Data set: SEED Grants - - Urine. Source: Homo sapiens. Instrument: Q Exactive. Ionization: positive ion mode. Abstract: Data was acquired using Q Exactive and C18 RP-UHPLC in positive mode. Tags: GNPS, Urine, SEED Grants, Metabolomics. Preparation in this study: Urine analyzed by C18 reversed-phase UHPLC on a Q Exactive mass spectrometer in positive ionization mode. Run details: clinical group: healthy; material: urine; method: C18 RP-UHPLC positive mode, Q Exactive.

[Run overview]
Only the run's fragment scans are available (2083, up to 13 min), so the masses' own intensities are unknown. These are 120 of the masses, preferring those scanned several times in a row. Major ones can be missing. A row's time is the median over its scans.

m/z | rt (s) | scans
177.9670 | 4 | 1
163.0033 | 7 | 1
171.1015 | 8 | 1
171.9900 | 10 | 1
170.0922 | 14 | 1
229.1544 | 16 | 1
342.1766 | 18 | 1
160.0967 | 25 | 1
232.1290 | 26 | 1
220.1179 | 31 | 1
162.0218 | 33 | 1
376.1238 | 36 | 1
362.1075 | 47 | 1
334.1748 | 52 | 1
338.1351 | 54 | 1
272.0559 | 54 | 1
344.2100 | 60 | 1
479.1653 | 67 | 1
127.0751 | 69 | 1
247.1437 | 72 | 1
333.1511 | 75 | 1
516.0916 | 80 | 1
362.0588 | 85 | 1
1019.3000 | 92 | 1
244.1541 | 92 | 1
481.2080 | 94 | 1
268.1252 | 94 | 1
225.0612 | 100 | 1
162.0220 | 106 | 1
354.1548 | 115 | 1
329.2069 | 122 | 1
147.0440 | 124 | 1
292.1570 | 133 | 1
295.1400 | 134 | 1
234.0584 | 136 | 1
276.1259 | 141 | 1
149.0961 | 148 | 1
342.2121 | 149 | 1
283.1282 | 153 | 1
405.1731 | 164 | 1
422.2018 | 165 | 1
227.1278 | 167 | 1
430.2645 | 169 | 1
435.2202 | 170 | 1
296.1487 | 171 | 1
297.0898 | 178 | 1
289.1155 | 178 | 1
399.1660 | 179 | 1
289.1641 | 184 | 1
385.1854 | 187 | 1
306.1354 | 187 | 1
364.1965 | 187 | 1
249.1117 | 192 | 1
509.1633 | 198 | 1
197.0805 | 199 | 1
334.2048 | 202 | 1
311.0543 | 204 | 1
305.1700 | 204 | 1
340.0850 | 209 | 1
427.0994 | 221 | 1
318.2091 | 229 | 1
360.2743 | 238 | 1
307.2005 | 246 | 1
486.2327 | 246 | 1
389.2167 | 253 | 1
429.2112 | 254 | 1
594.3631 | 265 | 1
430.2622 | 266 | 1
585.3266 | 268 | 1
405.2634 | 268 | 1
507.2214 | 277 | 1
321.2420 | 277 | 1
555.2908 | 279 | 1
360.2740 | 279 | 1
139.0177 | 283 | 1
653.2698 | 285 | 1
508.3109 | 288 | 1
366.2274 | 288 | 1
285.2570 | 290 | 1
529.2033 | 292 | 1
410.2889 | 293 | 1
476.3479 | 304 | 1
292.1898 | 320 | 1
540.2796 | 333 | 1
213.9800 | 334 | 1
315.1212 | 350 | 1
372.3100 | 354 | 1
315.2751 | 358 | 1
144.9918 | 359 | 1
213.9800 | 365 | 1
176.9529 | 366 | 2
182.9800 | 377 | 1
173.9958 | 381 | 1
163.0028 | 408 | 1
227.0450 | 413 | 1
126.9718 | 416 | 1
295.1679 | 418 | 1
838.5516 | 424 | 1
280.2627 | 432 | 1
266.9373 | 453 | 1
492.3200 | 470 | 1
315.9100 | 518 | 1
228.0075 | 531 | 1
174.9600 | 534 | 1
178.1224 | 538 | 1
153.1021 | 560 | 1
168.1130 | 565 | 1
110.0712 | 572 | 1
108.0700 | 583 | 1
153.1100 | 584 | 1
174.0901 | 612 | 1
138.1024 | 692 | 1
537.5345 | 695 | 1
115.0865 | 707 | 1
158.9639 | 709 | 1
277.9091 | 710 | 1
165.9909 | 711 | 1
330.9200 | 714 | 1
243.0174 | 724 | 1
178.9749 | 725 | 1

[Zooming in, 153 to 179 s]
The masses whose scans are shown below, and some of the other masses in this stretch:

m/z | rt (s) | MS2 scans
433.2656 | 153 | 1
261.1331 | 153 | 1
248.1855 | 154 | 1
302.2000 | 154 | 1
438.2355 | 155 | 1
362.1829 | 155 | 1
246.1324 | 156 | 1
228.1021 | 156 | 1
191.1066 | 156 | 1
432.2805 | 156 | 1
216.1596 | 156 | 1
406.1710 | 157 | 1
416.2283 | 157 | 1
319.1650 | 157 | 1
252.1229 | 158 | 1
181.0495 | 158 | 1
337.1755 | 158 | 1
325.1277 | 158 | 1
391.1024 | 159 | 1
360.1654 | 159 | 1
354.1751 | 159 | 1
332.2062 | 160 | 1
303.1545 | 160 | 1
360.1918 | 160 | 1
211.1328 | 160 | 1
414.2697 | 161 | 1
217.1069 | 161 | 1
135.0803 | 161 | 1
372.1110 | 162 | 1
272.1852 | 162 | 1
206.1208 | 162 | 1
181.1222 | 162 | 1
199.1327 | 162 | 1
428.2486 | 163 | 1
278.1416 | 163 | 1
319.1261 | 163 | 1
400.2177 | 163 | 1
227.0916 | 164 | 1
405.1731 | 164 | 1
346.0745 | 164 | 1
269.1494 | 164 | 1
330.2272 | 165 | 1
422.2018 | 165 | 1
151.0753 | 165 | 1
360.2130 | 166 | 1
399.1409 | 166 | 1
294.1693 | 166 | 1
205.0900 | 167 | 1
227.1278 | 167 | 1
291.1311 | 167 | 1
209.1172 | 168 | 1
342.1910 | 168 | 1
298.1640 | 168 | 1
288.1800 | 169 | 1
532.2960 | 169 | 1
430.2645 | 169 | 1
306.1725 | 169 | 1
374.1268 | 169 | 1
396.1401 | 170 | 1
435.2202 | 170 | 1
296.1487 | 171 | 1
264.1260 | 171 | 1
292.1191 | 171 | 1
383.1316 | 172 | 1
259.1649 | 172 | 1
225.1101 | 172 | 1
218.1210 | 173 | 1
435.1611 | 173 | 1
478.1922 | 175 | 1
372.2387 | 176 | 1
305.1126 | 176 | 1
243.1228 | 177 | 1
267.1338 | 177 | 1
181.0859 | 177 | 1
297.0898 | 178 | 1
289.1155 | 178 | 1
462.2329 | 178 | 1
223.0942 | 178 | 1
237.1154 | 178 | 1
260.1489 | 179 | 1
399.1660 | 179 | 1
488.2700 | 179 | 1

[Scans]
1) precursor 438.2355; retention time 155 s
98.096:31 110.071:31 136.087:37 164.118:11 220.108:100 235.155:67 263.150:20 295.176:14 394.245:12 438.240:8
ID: Losses from the precursor: CO2 to 394.245, C8H13NO5 to 235.155. By mass alone: 164.118 C9H14N3+, 136.087 C7H10N3+, 110.071 C5H8N3+, 98.096 C6H12N+.

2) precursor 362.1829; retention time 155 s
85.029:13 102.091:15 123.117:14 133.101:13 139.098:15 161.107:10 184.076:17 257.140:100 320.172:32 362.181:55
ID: Losses from the precursor: C2H2O to 320.172. Formula candidates: C17H24N5O4+, score 0.55. Top candidate: [M+H]+ of C17H23N5O4. If C17H24N5O4+: fragments: 320.172 C15H22N5O3+, 257.140 C14H17N4O+, 184.076 C12H10NO+, 161.107 C10H13N2+, 139.098 C6H11N4+, 133.101 C10H13+, 123.117 C9H15+, 102.091 C5H12NO+, 85.029 C4H5O2+.

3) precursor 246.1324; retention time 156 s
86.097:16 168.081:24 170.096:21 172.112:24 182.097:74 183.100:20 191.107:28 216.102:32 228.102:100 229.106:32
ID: Ion formula probably C11H20NO5+. A better scan would help confirm this. Some main peaks are unassigned, so the spectrum may be mixed.

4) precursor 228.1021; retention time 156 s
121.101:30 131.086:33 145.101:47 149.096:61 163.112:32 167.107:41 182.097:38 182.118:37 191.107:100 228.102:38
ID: Ion formula probably C14H14NO2+. This spectrum alone may not be enough to confirm it.

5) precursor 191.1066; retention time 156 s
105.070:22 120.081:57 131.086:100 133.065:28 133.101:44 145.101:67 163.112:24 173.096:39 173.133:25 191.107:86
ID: Losses from the precursor: H2O to 173.096, CO to 163.112, CH2O2 to 145.101, C2H4O2 to 131.086. By mass alone: 163.112 C11H15O+, 145.101 C11H13+, 133.101 C10H13+, 131.086 C10H11+, 120.081 C8H10N+, 105.070 C8H9+.

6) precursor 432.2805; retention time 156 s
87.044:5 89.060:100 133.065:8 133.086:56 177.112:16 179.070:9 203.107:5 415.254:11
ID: Likely Nonaethylene glycol, OCCOCCOCCOCCOCCOCCOCCOCCOCCO (C18H38O10, [M+NH4]+). (p = 0.86). Likely class: Organooxygen compounds.
Candidates for C18H38O10 [M+NH4]+, with the chance of each: 0.86 Nonaethylene glycol, OCCOCCOCCOCCOCCOCCOCCOCCOCCO; 0.14 none of these
Annotated peaks: 87.044 C4H7O2+; 89.060 C4H9O2+; 133.065 C9H9O+; 133.086 C6H13O3+; 177.112 C8H17O4+; 179.070 C10H11O3+; 203.107 C13H15O2+; 415.254 C18H39O10+ loss of NH3

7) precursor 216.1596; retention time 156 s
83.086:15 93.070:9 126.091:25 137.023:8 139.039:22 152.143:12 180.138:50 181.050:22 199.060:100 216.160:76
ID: Ion C11H22NO3+, likely [M+H]+ of C11H21NO3; structure open.

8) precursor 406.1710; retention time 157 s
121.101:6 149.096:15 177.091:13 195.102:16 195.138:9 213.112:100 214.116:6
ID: Ion C17H28NO10+, likely [M+NH4]+ of C17H24O10; structure open. (p = 0.99).
Annotated peaks: 121.101 C9H13+; 149.096 C10H13O+; 177.091 C11H13O2+; 195.102 C11H15O3+; 195.138 C12H19O2+; 213.112 C11H17O4+

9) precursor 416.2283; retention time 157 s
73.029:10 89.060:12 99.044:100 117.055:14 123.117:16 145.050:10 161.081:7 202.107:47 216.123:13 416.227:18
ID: Ion formula probably C20H34NO8+. (p = 0.56).
Annotated peaks: 73.029 C3H5O2+; 89.060 C4H9O2+; 99.044 C5H7O2+; 117.055 C5H9O3+; 123.117 C9H15+; 145.050 C6H9O4+; 161.081 C7H13O4+; 202.107 C9H16NO4+; 216.123 C10H18NO4+; 416.227 C20H34NO8+ precursor

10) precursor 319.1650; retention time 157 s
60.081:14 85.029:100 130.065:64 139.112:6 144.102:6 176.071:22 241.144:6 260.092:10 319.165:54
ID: Likely C[N+](C)(C)CC(CC(=O)[O-])OC(=O)Cc1c[nH]c2ccccc12 (C17H22N2O4, [M+H]+). (p = 0.72).
Candidates for C17H22N2O4 [M+H]+, with the chance of each: 0.72 C[N+](C)(C)CC(CC(=O)[O-])OC(=O)Cc1c[nH]c2ccccc12; 0.28 none of these
Annotated peaks: 60.081 C3H10N+ protonated trimethylamine; 85.029 C4H5O2+ acylcarnitine marker; 130.065 C9H8N+ indolylmethyl (quinolinium); 139.112 C9H15O+; 144.102 C7H14NO2+; 176.071 C10H10NO2+; 241.144 C13H21O4+ loss of C4H2N2; 260.092 C14H14NO4+ loss of C3H9N; 319.165 C17H23N2O4+ precursor

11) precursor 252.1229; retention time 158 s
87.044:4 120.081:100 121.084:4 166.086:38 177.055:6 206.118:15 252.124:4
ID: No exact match. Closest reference: 3-hydroxypentanoyl phenylalanine, CCC(O)CC(=O)NC(Cc1ccccc1)C(=O)O ([M+H]+ 266.1387), shifted by -14.0157 (-CH2). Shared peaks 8, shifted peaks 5. So [M+H]+ of C13H17NO4. Reads as one CH2 fewer (demethylated form or lower homolog). The scaffold is a hypothesis.
Annotated peaks: 87.044 C4H7O2+; 120.081 C8H10N+; 166.086 C9H12NO2+ loss of C4H6O2; 206.118 C12H16NO2+ loss of CH2O2; 252.124 C13H18NO4+ precursor

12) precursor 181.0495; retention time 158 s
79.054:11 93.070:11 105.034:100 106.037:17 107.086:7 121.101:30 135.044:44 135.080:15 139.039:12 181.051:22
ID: Ion C9H9O4+, likely [M+H]+ of C9H8O4; structure open. (p = 0.93).
Annotated peaks: 79.054 C6H7+; 93.070 C7H9+ loss of C2O4; 105.034 C7H5O+ loss of C2H4O3; 135.044 C8H7O2+ loss of CH2O2; 139.039 C7H7O3+ loss of C2H2O; 181.051 C9H9O4+ precursor

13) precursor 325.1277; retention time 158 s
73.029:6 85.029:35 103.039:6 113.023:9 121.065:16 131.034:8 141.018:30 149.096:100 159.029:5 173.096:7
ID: Ion formula C16H21O7+; adduct and structure open. (p = 0.99). Likely class: Organooxygen compounds.
Annotated peaks: 73.029 C3H5O2+; 85.029 C4H5O2+; 103.039 C4H7O3+; 113.023 C5H5O3+; 121.065 C8H9O+; 131.034 C5H7O4+; 141.018 C6H5O4+; 149.096 C10H13O+; 159.029 C6H7O5+; 173.096 C12H13O+

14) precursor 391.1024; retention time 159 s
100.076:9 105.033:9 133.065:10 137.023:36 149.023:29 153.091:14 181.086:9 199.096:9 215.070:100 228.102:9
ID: Ion C19H19O9+, likely [M+H]+ of C19H18O9; structure open. (p = 0.99). Likely class: Organooxygen compounds.
Annotated peaks: 105.033 C7H5O+; 133.065 C9H9O+; 137.023 C7H5O3+; 149.023 C8H5O3+; 153.091 C9H13O2+; 181.086 C10H13O3+; 215.070 C13H11O3+

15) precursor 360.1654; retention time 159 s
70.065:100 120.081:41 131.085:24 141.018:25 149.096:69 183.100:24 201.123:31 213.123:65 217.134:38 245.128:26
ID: Ion formula probably C16H26NO8+. (p = 0.81).
Annotated peaks: 131.085 C10H11+; 141.018 C6H5O4+; 149.096 C10H13O+

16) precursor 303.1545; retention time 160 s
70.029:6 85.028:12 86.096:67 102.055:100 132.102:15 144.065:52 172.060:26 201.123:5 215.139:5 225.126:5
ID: Ion C13H23N2O6+, likely [M+H]+ of C13H22N2O6; structure open. (p = 0.90). Likely class: Carboxylic acids and derivatives.
Annotated peaks: 70.029 C3H4NO+; 85.028 C4H5O2+; 86.096 C5H12N+; 102.055 C4H8NO2+; 132.102 C6H14NO2+; 144.065 C6H10NO3+; 172.060 C7H10NO4+; 201.123 C9H17N2O3+; 215.139 C10H19N2O3+ loss of C3H4O3

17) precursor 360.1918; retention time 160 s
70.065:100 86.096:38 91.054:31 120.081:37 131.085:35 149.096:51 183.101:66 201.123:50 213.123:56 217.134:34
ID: [M+H]+ of C19H25N3O4; probably Phe-Pro-Pro, NC(Cc1ccccc1)C(=O)N1CCCC1C(=O)N1CCCC1C(=O)O or a near isomer. (p = 0.74). Likely class: Polypeptides.
Annotated peaks: 70.065 C4H8N+; 86.096 C5H12N+; 91.054 C7H7+; 120.081 C8H10N+; 131.085 C10H11+; 149.096 C10H13O+; 183.101 C10H15O3+; 201.123 C9H17N2O3+; 213.123 C10H17N2O3+; 217.134 C13H17N2O+

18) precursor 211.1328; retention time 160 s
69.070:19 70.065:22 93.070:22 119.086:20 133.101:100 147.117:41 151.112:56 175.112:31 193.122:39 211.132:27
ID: Losses from the precursor: H2O to 193.122, 2 H2O to 175.112, C2H4O2 to 151.112, CH2O2 + H2O to 147.117. By mass alone: 151.112 C10H15O+, 147.117 C11H15+, 133.101 C10H13+, 119.086 C9H11+, 93.070 C7H9+, 69.070 C5H9+.

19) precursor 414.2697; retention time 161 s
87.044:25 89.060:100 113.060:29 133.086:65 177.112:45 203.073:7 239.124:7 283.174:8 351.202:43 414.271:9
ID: Ion formula C18H40NO9+; adduct and structure open. Another ion of the same compound would help confirm this. (p = 0.91).
Annotated peaks: 87.044 C4H7O2+; 89.060 C4H9O2+; 113.060 C6H9O2+; 133.086 C6H13O3+; 177.112 C8H17O4+; 283.174 C12H27O7+; 351.202 C16H31O8+; 414.271 C18H40NO9+ precursor

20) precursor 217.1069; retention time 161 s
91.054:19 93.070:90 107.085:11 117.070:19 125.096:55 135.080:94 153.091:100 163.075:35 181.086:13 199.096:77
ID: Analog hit: Alyxialactone | CC1C(O)CC2C(CO)C(=O)OCC12 | [M+H]+ | delta +15.9949 | +O. 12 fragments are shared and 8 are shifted. That gives C10H16O5 ([M+H]+). The formula is firmer than the structure.
Annotated peaks: 91.054 C7H7+; 93.070 C7H9+; 107.085 C8H11+; 117.070 C9H9+; 125.096 C8H13O+ loss of C2H4O4; 135.080 C9H11O+; 153.091 C9H13O2+ loss of CH2O2 + H2O; 163.075 C10H11O2+ loss of 3 H2O; 181.086 C10H13O3+ loss of 2 H2O; 199.096 C10H15O4+ loss of H2O

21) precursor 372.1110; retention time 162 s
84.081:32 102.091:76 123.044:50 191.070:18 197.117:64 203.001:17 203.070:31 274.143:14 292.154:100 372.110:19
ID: Ion C16H22NO7S+, likely [M+H]+ of C16H21NO7S; structure open. (p = 0.76).
Candidates for C16H21NO7S [M+H]+, with the chance of each: 0.40 O=C(CCC=Cc1ccc(O)c(OS(=O)(=O)O)c1)N1CCC(O)CC1; 0.60 none of these
Annotated peaks: 84.081 C5H10N+; 102.091 C5H12NO+; 123.044 C7H7O2+; 191.070 C11H11O3+; 197.117 C11H17O3+; 203.001 C7H7O5S+; 203.070 C12H11O3+; 274.143 C16H20NO3+ loss of H2O4S; 292.154 C16H22NO4+ loss of SO3; 372.110 C16H22NO7S+ precursor

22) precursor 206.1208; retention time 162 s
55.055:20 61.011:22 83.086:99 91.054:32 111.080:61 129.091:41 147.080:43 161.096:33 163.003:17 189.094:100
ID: Ion formula probably C9H20NO2S+. (p = 0.63).
Annotated peaks: 55.055 C4H7+; 61.011 C2H5S+; 83.086 C6H11+; 91.054 C7H7+; 111.080 C7H11O+; 129.091 C7H13O2+ loss of C2H7NS; 189.094 C9H17O2S+ loss of NH3

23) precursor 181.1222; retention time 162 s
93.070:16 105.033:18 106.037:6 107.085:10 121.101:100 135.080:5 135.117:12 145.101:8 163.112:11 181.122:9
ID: Ion formula C11H17O2+; adduct and structure open. (p = 1.00).
Annotated peaks: 93.070 C7H9+ loss of C4H8O2; 107.085 C8H11+ loss of C3H6O2; 121.101 C9H13+ loss of C2H4O2; 135.080 C9H11O+ loss of C2H6O; 135.117 C10H15+ loss of CH2O2; 145.101 C11H13+ loss of 2 H2O; 163.112 C11H15O+ loss of H2O; 181.122 C11H17O2+ precursor

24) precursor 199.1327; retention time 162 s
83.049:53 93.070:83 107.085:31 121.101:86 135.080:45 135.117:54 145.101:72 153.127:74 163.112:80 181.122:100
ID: Ion formula C11H19O3+; adduct and structure open. (p = 1.00).
Annotated peaks: 83.049 C5H7O+; 93.070 C7H9+; 107.085 C8H11+ loss of C3H8O3; 121.101 C9H13+ loss of C2H6O3; 135.080 C9H11O+; 135.117 C10H15+ loss of CH2O2 + H2O; 145.101 C11H13+ loss of 3 H2O; 153.127 C10H17O+ loss of CH2O2; 163.112 C11H15O+ loss of 2 H2O; 181.122 C11H17O2+ loss of H2O

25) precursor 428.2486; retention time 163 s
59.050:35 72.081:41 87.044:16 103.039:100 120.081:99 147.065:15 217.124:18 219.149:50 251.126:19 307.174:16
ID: Ion formula probably C18H38NO10+. (p = 0.76).
Annotated peaks: 59.050 C3H7O+; 87.044 C4H7O2+; 103.039 C4H7O3+; 147.065 C6H11O4+; 307.174 C14H27O7+

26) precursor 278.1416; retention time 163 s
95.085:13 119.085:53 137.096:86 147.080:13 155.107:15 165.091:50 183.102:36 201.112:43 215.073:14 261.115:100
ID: Ion formula C12H24NO4S+; adduct and structure open. (p = 0.99).
Annotated peaks: 95.085 C7H11+; 119.085 C9H11+; 137.096 C9H13O+; 147.080 C10H11O+; 155.107 C9H15O2+; 165.091 C10H13O2+; 183.102 C10H15O3+; 201.112 C10H17O4+ loss of C2H7NS; 215.073 C10H15O3S+; 261.115 C12H21O4S+ loss of NH3

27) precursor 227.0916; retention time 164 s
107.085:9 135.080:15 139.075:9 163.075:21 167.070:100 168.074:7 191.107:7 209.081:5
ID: Ion C11H15O5+, likely [M+H]+ of C11H14O5; structure open. (p = 0.93).
Candidates for C11H14O5 [M+H]+, with the chance of each: 0.28 O=C1CC2CCCC3CC4OOC23C(O1)O4; 0.04 3-(3-methylfuran-2,5-diyl)-dipropionic acid, Cc1cc(CCC(=O)O)oc1CCC(=O)O; 0.68 none of these
Annotated peaks: 107.085 C8H11+; 135.080 C9H11O+ loss of C2H4O4; 139.075 C8H11O2+ loss of C3H4O3; 163.075 C10H11O2+ loss of CH2O2 + H2O; 167.070 C9H11O3+ loss of C2H4O2; 209.081 C11H13O4+ loss of H2O

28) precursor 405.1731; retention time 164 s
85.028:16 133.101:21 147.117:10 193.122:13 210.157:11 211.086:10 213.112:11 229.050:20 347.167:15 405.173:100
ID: By mass alone: 147.117 C11H15+, 133.101 C10H13+, 85.028 C4H5O2+.

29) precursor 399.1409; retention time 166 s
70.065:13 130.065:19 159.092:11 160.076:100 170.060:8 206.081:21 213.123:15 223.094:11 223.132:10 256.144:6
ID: By mass alone: 159.092 C10H11N2+, 130.065 C9H8N+, 70.065 C4H8N+. Formula candidates: C18H19N6O5+, score 0.36.

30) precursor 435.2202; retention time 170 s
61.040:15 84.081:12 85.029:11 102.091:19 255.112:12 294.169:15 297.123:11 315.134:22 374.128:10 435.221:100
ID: By mass alone: 102.091 C5H12NO+, 85.029 C4H5O2+, 84.081 C5H10N+.

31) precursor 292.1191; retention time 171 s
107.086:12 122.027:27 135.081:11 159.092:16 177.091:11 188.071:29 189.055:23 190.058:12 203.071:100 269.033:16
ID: By mass alone: 159.092 C10H11N2+, 135.081 C9H11O+, 107.086 C8H11+.

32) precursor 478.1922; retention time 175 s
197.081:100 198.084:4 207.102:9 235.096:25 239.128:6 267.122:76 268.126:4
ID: Ion C20H32NO12+, likely [M+NH4]+ of C20H28O12; structure open. (p = 0.95).
Annotated peaks: 197.081 C10H13O4+; 207.102 C12H15O3+; 235.096 C13H15O4+; 239.128 C13H19O4+; 267.122 C14H19O5+

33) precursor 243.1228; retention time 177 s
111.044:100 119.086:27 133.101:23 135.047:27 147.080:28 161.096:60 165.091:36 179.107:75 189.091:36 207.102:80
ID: Ion C12H19O5+, likely [M+H]+ of C12H18O5; structure open. (p = 0.79).
Annotated peaks: 111.044 C6H7O2+; 119.086 C9H11+; 133.101 C10H13+; 147.080 C10H11O+; 161.096 C11H13O+; 165.091 C10H13O2+ loss of C2H6O3; 179.107 C11H15O2+ loss of CH2O2 + H2O; 189.091 C12H13O2+ loss of 3 H2O; 207.102 C12H15O3+ loss of 2 H2O

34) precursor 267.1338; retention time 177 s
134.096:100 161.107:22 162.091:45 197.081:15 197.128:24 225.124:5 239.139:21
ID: Ion C13H19N2O4+, likely [M+H]+ of C13H18N2O4; structure open. (p = 0.91). Likely class: Carboxylic acids and derivatives.
Candidates for C13H18N2O4 [M+H]+, with the chance of each: 0.19 CC(=O)NC(CCCCn1cccc1C=O)C(=O)O (in silico); 0.81 none of these
Annotated peaks: 134.096 C9H12N+; 161.107 C10H13N2+; 162.091 C10H12NO+; 197.081 C10H13O4+ loss of C3H6N2; 197.128 C10H17N2O2+ loss of C3H2O2; 225.124 C11H17N2O3+ loss of C2H2O; 239.139 C12H19N2O3+ loss of CO

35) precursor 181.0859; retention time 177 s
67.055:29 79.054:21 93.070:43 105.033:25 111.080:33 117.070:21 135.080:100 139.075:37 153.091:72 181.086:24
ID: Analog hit: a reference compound | CC1(C)C2CCC1(C(=O)O)C(=O)C2 | [M+H-H2O]+ | delta +15.9949 | +O. 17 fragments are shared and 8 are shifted. Ion formula C10H13O3+. Treat the relationship as a lead only.
Annotated peaks: 67.055 C5H7+; 79.054 C6H7+; 93.070 C7H9+ loss of C3H4O3; 111.080 C7H11O+ loss of C3H2O2; 117.070 C9H9+ loss of CH2O2 + H2O; 135.080 C9H11O+ loss of CH2O2; 139.075 C8H11O2+ loss of C2H2O; 153.091 C9H13O2+ loss of CO; 181.086 C10H13O3+ precursor

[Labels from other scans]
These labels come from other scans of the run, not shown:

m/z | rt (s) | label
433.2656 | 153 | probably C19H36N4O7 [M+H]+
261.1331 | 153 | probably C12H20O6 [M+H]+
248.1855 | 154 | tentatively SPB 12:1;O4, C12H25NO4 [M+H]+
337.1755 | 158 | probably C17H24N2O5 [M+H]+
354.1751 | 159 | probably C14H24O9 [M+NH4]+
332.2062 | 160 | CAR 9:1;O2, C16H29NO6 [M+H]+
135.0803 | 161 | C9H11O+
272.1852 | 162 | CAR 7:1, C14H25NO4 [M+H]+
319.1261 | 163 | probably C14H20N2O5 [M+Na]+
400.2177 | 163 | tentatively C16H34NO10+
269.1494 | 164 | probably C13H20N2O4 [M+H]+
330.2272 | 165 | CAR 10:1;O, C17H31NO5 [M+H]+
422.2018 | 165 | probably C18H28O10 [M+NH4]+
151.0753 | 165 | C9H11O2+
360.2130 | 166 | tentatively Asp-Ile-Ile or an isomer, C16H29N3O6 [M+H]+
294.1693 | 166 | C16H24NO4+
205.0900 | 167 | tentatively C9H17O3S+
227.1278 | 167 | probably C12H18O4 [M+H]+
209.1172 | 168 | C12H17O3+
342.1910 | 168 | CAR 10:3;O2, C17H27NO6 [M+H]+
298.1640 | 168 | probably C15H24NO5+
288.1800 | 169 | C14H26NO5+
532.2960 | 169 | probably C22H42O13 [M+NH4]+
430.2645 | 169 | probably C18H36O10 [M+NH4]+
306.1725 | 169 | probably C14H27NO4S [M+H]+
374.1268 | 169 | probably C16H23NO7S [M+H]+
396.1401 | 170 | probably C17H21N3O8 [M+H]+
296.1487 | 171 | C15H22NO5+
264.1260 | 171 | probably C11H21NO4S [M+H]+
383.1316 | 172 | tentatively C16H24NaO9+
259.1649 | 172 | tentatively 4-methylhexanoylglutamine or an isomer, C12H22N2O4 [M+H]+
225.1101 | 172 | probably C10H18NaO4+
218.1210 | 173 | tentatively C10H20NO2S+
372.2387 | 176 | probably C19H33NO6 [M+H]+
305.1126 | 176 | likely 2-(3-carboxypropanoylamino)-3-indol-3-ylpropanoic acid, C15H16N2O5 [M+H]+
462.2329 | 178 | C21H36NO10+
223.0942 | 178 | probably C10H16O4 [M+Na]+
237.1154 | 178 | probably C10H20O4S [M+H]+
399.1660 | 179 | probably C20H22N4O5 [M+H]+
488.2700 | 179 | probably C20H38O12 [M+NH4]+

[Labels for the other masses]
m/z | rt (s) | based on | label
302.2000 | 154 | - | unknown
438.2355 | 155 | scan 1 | unknown
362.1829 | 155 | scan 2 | unknown
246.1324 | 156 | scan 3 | tentatively C11H20NO5+ (the spectrum may be mixed)
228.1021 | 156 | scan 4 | tentatively C14H14NO2+
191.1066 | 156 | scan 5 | unknown
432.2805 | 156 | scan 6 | likely Nonaethylene glycol, C18H38O10 [M+NH4]+, usually a lab contaminant
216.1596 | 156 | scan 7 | probably C11H21NO3 [M+H]+
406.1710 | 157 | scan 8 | probably C17H24O10 [M+NH4]+
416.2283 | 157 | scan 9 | tentatively C20H34NO8+
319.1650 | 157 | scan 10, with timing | likely C[N+](C)(C)CC(CC(=O)[O-])OC(=O)Cc1c[nH]c2ccccc12, C17H22N2O4 [M+H]+, though it may just be [M+H-H2O]+ of the molecule that gives 337.1755 (C17H24N2O5)
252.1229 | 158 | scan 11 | probably C13H17NO4 [M+H]+
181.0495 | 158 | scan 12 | probably C9H8O4 [M+H]+
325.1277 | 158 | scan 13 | C16H21O7+
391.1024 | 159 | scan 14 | probably C19H18O9 [M+H]+
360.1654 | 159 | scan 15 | tentatively C16H26NO8+
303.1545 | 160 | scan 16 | probably C13H22N2O6 [M+H]+
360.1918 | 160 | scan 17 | likely Phe-Pro-Pro or an isomer, C19H25N3O4 [M+H]+
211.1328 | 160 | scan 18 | unknown
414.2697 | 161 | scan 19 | probably C18H40NO9+
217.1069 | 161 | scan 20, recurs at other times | probably C10H16O5 [M+H]+ (perhaps background, or a peak's tail)
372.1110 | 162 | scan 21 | probably C16H21NO7S [M+H]+
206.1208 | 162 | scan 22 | tentatively C9H20NO2S+
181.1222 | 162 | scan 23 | C11H17O2+
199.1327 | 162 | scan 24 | C11H19O3+
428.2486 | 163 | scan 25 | tentatively C18H38NO10+
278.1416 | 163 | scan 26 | C12H24NO4S+
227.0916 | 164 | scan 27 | probably C11H14O5 [M+H]+
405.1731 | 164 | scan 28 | unknown
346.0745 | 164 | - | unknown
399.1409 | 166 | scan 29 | unknown
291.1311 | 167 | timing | probably [M+Na]+ of the molecule that gives 269.1494 (C13H20N2O4)
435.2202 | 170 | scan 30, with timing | probably [M+Na]+ of the molecule that gives 430.2645 (C18H36O10)
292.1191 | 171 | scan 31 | unknown
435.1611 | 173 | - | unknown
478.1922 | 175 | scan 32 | probably C20H28O12 [M+NH4]+
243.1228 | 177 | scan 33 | probably C12H18O5 [M+H]+
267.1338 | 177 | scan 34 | probably C13H18N2O4 [M+H]+
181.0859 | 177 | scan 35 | C10H13O3+
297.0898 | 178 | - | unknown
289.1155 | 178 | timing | probably [M+Na]+ of the molecule that gives 267.1338 (C13H18N2O4)
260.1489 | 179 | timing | probably [M+NH4]+ of the molecule that gives 243.1228 (C12H18O5)

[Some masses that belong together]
- At 164 s, 2 masses probably come from one molecule, C13H20N2O4: 269.1494 [M+H]+ and 291.1311 [M+Na]+.
- At 169 s, 2 masses probably come from one molecule, C18H36O10: 430.2645 [M+NH4]+ and 435.2202 [M+Na]+.
- At 177 s, 2 masses probably come from one molecule, C12H18O5: 243.1228 [M+H]+ and 260.1489 [M+NH4]+.
- At 177 s, 2 masses probably come from one molecule, C13H18N2O4: 267.1338 [M+H]+ and 289.1155 [M+Na]+.